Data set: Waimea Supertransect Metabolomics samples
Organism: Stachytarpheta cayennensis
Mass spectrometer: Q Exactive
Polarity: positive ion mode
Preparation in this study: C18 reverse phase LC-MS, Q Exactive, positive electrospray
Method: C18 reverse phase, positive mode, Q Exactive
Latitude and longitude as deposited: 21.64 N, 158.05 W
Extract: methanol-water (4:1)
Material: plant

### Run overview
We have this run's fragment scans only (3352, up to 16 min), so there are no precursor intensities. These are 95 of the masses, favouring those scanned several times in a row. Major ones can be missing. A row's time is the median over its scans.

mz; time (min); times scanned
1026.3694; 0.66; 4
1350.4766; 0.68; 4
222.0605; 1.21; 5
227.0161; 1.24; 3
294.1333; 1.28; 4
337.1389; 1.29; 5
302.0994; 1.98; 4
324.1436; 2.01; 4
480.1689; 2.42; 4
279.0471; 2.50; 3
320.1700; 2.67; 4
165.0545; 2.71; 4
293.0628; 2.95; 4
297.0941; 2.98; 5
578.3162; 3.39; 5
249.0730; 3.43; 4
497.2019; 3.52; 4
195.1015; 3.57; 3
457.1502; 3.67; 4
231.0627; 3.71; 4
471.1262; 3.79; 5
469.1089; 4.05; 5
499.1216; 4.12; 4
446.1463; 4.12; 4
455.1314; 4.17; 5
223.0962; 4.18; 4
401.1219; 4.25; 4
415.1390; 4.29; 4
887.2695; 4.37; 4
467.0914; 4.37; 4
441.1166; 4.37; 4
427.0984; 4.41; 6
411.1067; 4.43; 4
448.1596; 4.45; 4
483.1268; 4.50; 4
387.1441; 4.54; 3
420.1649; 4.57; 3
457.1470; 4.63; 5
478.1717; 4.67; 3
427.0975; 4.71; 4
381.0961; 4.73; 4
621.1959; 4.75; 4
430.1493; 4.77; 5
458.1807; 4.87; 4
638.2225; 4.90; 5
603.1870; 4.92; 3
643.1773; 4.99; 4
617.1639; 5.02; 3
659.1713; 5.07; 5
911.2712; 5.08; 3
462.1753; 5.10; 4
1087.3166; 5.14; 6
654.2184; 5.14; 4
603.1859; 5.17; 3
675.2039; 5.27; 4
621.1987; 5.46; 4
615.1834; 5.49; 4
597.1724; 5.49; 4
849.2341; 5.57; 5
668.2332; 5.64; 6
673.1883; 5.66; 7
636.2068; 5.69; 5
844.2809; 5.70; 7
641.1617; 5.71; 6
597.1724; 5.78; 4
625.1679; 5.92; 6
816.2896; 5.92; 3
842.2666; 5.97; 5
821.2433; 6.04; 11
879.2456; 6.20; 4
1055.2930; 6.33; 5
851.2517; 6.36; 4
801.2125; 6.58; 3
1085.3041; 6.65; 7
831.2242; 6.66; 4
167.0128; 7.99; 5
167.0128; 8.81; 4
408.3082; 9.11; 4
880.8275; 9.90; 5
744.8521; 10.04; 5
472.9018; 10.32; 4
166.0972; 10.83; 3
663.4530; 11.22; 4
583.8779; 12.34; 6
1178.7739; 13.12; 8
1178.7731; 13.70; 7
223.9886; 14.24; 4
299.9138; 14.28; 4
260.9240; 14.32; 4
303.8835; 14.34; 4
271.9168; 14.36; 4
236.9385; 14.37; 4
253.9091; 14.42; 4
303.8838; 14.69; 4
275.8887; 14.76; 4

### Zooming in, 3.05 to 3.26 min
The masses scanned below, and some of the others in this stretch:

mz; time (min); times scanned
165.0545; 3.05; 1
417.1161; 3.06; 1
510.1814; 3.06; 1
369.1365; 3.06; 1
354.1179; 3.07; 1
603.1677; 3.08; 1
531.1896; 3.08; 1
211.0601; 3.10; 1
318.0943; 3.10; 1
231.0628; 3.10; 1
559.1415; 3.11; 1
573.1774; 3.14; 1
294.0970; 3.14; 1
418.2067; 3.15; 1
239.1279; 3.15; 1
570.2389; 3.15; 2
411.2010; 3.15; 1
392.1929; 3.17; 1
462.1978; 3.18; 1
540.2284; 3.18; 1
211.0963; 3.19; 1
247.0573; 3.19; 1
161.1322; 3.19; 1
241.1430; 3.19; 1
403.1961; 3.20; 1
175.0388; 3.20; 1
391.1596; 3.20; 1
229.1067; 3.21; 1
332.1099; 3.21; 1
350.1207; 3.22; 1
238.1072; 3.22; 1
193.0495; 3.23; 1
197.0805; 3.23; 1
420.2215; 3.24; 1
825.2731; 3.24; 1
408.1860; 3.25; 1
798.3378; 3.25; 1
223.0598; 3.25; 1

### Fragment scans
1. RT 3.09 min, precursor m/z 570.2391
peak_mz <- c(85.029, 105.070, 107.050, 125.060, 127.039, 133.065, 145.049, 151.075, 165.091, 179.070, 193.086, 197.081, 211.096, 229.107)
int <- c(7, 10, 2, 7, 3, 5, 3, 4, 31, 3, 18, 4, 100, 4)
Ion C23H40NO15+, likely [M+NH4]+ of C23H36O15; structure open. Class: Prenol lipids.
Annotated peaks: 85.029 = C4H5O2+; 105.070 = C8H9+; 125.060 = C7H9O2+; 133.065 = C9H9O+; 165.091 = C10H13O2+; 193.086 = C11H13O3+; 197.081 = C10H13O4+; 211.096 = C11H15O4+

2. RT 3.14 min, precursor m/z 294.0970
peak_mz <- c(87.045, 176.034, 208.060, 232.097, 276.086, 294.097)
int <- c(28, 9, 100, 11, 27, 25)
Ion C14H16NO6+, likely [M+H]+ of C14H15NO6; structure open.
Annotated peaks: 87.045 = C4H7O2+; 176.034 = C9H6NO3+; 208.060 = C10H10NO4+; 232.097 = C13H14NO3+; 276.086 = C14H14NO5+; 294.097 = C14H16NO6+ (precursor)

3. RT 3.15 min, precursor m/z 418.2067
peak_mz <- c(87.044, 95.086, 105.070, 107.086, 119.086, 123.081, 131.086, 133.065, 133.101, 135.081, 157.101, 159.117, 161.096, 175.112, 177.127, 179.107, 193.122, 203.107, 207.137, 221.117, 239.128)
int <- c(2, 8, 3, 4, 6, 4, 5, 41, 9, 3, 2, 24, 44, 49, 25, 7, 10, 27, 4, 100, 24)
Ion C19H32NO9+, likely [M+NH4]+ of C19H28O9; structure open.
Annotated peaks: 95.086 = C7H11+; 119.086 = C9H11+; 131.086 = C10H11+; 133.065 = C9H9O+; 133.101 = C10H13+; 159.117 = C12H15+; 161.096 = C11H13O+; 175.112 = C12H15O+; 177.127 = C12H17O+; 179.107 = C11H15O2+; 193.122 = C12H17O2+; 203.107 = C13H15O2+; 221.117 = C13H17O3+; 239.128 = C13H19O4+

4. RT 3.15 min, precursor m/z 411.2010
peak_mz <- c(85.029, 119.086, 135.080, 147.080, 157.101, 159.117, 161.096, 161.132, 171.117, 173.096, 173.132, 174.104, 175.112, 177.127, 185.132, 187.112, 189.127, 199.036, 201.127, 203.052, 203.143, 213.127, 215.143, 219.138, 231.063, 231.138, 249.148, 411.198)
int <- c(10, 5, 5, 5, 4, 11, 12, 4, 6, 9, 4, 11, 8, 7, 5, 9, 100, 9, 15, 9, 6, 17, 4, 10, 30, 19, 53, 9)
Ion C21H31O8+, likely [M+H]+ of C21H30O8; structure open.
Annotated peaks: 85.029 = C4H5O2+; 119.086 = C9H11+; 135.080 = C9H11O+; 147.080 = C10H11O+; 159.117 = C12H15+; 161.096 = C11H13O+; 171.117 = C13H15+; 173.096 = C12H13O+; 173.132 = C13H17+; 174.104 = C12H14O+•; 175.112 = C12H15O+; 177.127 = C12H17O+; 185.132 = C14H17+; 187.112 = C13H15O+; 189.127 = C13H17O+; 201.127 = C14H17O+; 203.143 = C14H19O+; 213.127 = C15H17O+; 219.138 = C14H19O2+; 231.138 = C15H19O2+; 249.148 = C15H21O3+; 411.198 = C21H31O8+ (precursor)

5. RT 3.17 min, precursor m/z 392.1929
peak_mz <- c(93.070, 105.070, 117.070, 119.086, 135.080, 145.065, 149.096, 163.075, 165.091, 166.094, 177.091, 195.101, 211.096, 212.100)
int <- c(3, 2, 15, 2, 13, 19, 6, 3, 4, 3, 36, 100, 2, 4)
Ion C17H30NO9+, likely [M+NH4]+ of C17H26O9; structure open.
Annotated peaks: 117.070 = C9H9+; 135.080 = C9H11O+; 145.065 = C10H9O+; 149.096 = C10H13O+; 177.091 = C11H13O2+; 195.101 = C11H15O3+

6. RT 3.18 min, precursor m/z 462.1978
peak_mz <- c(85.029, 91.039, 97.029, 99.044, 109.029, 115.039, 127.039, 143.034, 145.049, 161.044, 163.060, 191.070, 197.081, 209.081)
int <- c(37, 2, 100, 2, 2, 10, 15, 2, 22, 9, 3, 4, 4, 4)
Ion C20H32NO11+, likely [M+NH4]+ of C20H28O11; structure open.
Annotated peaks: 85.029 = C4H5O2+; 97.029 = C5H5O2+; 115.039 = C5H7O3+; 127.039 = C6H7O3+; 145.049 = C6H9O4+; 161.044 = C6H9O5+; 197.081 = C10H13O4+; 209.081 = C11H13O4+

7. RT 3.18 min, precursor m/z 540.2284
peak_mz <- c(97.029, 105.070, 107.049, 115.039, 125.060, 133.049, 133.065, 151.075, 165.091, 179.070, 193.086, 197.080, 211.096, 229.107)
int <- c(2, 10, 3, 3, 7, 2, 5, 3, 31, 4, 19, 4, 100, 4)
Ion C22H38NO14+, likely [M+NH4]+ of C22H34O14; structure open. Class: Prenol lipids.
Annotated peaks: 105.070 = C8H9+; 125.060 = C7H9O2+; 133.065 = C9H9O+; 165.091 = C10H13O2+; 193.086 = C11H13O3+; 211.096 = C11H15O4+; 229.107 = C11H17O5+

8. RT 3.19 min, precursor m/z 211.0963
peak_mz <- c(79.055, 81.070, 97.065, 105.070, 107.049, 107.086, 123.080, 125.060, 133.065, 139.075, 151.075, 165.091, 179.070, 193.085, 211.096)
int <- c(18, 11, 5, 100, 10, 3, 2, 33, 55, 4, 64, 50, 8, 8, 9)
Ion formula C11H15O4+; adduct and structure open.
Structure candidates for C11H14O4 [M+H]+, most likely first: COC(=O)C1CC=CC2(C)COC(=O)C12 0.04; COC(=O)C1CC=CC2C(C)OC(=O)C12 0.03; COC(=O)C1COC(=O)C2=C(C)CCC21 (in silico) 0.03; other 0.90
Annotated peaks: 79.055 = C6H7+; 81.070 = C6H9+; 97.065 = C6H9O+; 105.070 = C8H9+; 107.049 = C7H7O+; 125.060 = C7H9O2+; 133.065 = C9H9O+; 151.075 = C9H11O2+; 165.091 = C10H13O2+; 179.070 = C10H11O3+; 193.085 = C11H13O3+; 211.096 = C11H15O4+ (precursor)

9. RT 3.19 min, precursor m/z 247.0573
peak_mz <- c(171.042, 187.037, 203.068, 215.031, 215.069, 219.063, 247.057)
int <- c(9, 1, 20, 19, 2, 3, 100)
Ion C11H12NaO5+, likely [M+Na]+ of C11H12O5; structure open.
Annotated peaks: 171.042 = C9H8NaO2+; 187.037 = C9H8NaO3+; 203.068 = C10H12NaO3+; 215.031 = C10H8NaO4+; 219.063 = C10H12NaO4+; 247.057 = C11H12NaO5+ (precursor)

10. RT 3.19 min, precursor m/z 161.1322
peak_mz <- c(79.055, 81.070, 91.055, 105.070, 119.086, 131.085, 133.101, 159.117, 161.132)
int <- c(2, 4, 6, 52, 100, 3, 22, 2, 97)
Ion formula C12H17+; adduct and structure open.
Annotated peaks: 81.070 = C6H9+; 91.055 = C7H7+; 105.070 = C8H9+; 119.086 = C9H11+; 133.101 = C10H13+; 161.132 = C12H17+ (precursor)

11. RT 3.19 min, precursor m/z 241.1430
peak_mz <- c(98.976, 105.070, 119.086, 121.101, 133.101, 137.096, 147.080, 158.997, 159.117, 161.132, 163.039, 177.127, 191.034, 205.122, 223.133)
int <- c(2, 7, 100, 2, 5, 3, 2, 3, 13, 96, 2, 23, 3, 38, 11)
Ion formula C13H21O4+; adduct and structure open.
Annotated peaks: 105.070 = C8H9+; 119.086 = C9H11+; 133.101 = C10H13+; 159.117 = C12H15+; 161.132 = C12H17+; 177.127 = C12H17O+; 205.122 = C13H17O2+; 223.133 = C13H19O3+

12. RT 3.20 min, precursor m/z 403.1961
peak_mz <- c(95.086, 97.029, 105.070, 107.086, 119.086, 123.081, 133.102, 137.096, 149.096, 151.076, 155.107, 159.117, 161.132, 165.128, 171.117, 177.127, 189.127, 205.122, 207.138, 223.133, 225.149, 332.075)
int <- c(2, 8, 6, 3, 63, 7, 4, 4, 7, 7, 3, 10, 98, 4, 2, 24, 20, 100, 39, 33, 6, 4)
Ion formula C19H31O9+; adduct and structure open.
Annotated peaks: 97.029 = C5H5O2+; 105.070 = C8H9+; 119.086 = C9H11+; 123.081 = C8H11O+; 133.102 = C10H13+; 149.096 = C10H13O+; 151.076 = C9H11O2+; 159.117 = C12H15+; 161.132 = C12H17+; 177.127 = C12H17O+; 189.127 = C13H17O+; 205.122 = C13H17O2+; 207.138 = C13H19O2+; 223.133 = C13H19O3+; 225.149 = C13H21O3+

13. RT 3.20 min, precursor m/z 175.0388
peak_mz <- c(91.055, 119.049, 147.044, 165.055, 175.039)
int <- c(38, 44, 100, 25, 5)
Ion formula C10H7O3+; adduct and structure open.
Annotated peaks: 91.055 = C7H7+; 119.049 = C8H7O+; 147.044 = C9H7O2+; 175.039 = C10H7O3+ (precursor)

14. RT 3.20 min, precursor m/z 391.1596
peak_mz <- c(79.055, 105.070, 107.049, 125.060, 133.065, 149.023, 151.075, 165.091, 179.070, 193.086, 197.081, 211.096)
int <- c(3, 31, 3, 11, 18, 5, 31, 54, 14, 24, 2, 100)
Ion C17H27O10+, likely [M+H]+ of C17H26O10; structure open. Class: Prenol lipids.
Structure candidates for C17H26O10 [M+H]+, most likely first: Mussaenoside, COC(=O)C1=COC(OC2OC(CO)C(O)C(O)C2O)C2C1CCC2(C)O 0.17; COC(=O)C1COC(OC2OC(CO)C(O)C(O)C2O)C2C(CO)=CCC12 0.08; COC(=O)C1COC(=O)C2C(C)CC(OC3OC(CO)C(O)C(O)C3O)C12 0.05; COC(=O)C1=COC(OCC2OC(O)C(O)C(O)C2O)C2C1CCC2(C)O 0.05; other 0.65
Annotated peaks: 105.070 = C8H9+; 125.060 = C7H9O2+; 133.065 = C9H9O+; 149.023 = C8H5O3+; 151.075 = C9H11O2+; 165.091 = C10H13O2+; 179.070 = C10H11O3+; 193.086 = C11H13O3+; 211.096 = C11H15O4+

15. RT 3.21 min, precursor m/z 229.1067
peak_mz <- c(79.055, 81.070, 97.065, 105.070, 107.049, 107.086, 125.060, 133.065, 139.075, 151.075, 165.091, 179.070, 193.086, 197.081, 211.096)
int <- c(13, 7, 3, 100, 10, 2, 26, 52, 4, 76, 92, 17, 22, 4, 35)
Ion C11H17O5+, likely [M+H]+ of C11H16O5; structure open.
Structure candidates for C11H16O5 [M+H]+, most likely first: COC(=O)C1C(O)CCC2C(C)OC(=O)C21 0.08; COC(=O)C1COC(=O)C2C(C)C(O)CC12 0.04; other 0.88
Annotated peaks: 79.055 = C6H7+; 81.070 = C6H9+; 105.070 = C8H9+; 107.049 = C7H7O+; 125.060 = C7H9O2+; 133.065 = C9H9O+; 151.075 = C9H11O2+; 165.091 = C10H13O2+; 179.070 = C10H11O3+; 193.086 = C11H13O3+; 197.081 = C10H13O4+; 211.096 = C11H15O4+

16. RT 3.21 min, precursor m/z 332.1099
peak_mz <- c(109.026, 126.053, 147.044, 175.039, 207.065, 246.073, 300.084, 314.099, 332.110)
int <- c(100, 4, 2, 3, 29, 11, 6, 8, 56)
Ion C15H19NNaO6+, likely [M+Na]+ of C15H19NO6; structure open.
Structure candidates for C15H19NO6 [M+Na]+, most likely first: COc1cc(C=CC(=O)NCCCC(=O)O)cc(OC)c1O (in silico) 0.18; other 0.82
Annotated peaks: 109.026 = C4H6NaO2+; 126.053 = C4H9NNaO2+; 207.065 = C11H11O4+; 246.073 = C11H13NNaO4+; 300.084 = C14H15NNaO5+; 314.099 = C15H17NNaO5+; 332.110 = C15H19NNaO6+ (precursor)

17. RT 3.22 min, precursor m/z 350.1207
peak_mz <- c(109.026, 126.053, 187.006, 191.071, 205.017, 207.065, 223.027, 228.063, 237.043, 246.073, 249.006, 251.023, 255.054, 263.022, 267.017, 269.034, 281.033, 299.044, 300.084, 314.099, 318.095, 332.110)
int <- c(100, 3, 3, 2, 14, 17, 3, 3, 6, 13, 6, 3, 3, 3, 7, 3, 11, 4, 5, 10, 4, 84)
Ion formula C15H21NNaO7+; adduct and structure open. This ion alone may not settle the call.
Annotated peaks: 109.026 = C4H6NaO2+; 207.065 = C11H11O4+; 246.073 = C11H13NNaO4+; 332.110 = C15H19NNaO6+

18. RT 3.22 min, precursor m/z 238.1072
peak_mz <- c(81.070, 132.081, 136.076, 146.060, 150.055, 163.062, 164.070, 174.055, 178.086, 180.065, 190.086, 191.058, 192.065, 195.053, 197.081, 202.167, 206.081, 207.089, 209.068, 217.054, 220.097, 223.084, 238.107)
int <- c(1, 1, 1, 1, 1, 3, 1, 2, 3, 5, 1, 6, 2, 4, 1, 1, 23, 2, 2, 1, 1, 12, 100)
Ion formula C12H16NO4+; adduct and structure open.
Annotated peaks: 132.081 = C9H10N+; 163.062 = C9H9NO2+•; 164.070 = C9H10NO2+; 174.055 = C10H8NO2+; 178.086 = C10H12NO2+; 180.065 = C9H10NO3+; 191.058 = C10H9NO3+•; 192.065 = C10H10NO3+; 195.053 = C9H9NO4+•; 206.081 = C11H12NO3+; 223.084 = C11H13NO4+•; 238.107 = C12H16NO4+ (precursor)

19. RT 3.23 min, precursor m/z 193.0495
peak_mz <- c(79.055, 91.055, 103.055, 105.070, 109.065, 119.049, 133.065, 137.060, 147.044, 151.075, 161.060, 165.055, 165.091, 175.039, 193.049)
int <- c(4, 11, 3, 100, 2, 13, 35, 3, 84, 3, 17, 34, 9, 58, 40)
Ion formula C10H9O4+; adduct and structure open.
Annotated peaks: 79.055 = C6H7+; 91.055 = C7H7+; 105.070 = C8H9+; 119.049 = C8H7O+; 147.044 = C9H7O2+; 165.055 = C9H9O3+; 175.039 = C10H7O3+; 193.049 = C10H9O4+ (precursor)

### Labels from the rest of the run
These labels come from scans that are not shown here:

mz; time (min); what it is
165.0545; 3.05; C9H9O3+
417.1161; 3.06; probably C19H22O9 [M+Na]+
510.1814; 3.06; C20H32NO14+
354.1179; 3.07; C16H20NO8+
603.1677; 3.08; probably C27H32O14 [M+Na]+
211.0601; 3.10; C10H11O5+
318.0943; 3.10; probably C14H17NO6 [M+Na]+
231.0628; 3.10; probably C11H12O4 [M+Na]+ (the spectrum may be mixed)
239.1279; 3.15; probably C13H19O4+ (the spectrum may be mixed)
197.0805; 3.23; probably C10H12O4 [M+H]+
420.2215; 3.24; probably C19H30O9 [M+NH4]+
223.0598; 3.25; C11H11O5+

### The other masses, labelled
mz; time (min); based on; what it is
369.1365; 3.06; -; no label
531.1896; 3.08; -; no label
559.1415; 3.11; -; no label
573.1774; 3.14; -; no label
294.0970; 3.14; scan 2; probably C14H15NO6 [M+H]+
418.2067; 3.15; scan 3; probably C19H28O9 [M+NH4]+
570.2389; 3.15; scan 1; probably C23H36O15 [M+NH4]+
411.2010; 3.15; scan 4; probably C21H30O8 [M+H]+
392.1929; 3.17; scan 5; probably C17H26O9 [M+NH4]+
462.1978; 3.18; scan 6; probably C20H28O11 [M+NH4]+
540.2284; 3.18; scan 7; probably C22H34O14 [M+NH4]+
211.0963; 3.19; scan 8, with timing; probably [M+H-H2O]+ of the molecule that gives 229.1067 (C11H16O5)
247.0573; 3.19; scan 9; probably C11H12O5 [M+Na]+
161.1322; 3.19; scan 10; C12H17+
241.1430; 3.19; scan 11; C13H21O4+
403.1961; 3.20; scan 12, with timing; probably [M+H]+ of the molecule that gives 420.2215 (C19H30O9)
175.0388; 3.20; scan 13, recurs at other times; C10H7O3+ (perhaps background, or a peak's tail)
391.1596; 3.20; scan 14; probably C17H26O10 [M+H]+
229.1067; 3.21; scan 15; probably C11H16O5 [M+H]+
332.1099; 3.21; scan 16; probably C15H19NO6 [M+Na]+
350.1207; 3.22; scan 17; probably C15H21NNaO7+
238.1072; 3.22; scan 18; C12H16NO4+
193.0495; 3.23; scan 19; C10H9O4+
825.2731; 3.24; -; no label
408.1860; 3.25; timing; probably [M+NH4]+ of the molecule that gives 391.1596 (C17H26O10)
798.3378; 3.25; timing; probably [2M+NH4]+ of the molecule that gives 391.1596 (C17H26O10)

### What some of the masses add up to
- At 3.20 min, 3 masses probably come from one molecule, C17H26O10: 391.1596 [M+H]+, 408.1860 [M+NH4]+ and 798.3378 [2M+NH4]+.
- At 3.21 min, 2 masses probably come from one molecule, C11H16O5: 229.1067 [M+H]+ and 211.0963 [M+H-H2O]+.
- At 3.24 min, 2 masses probably come from one molecule, C19H30O9: 420.2215 [M+NH4]+ and 403.1961 [M+H]+.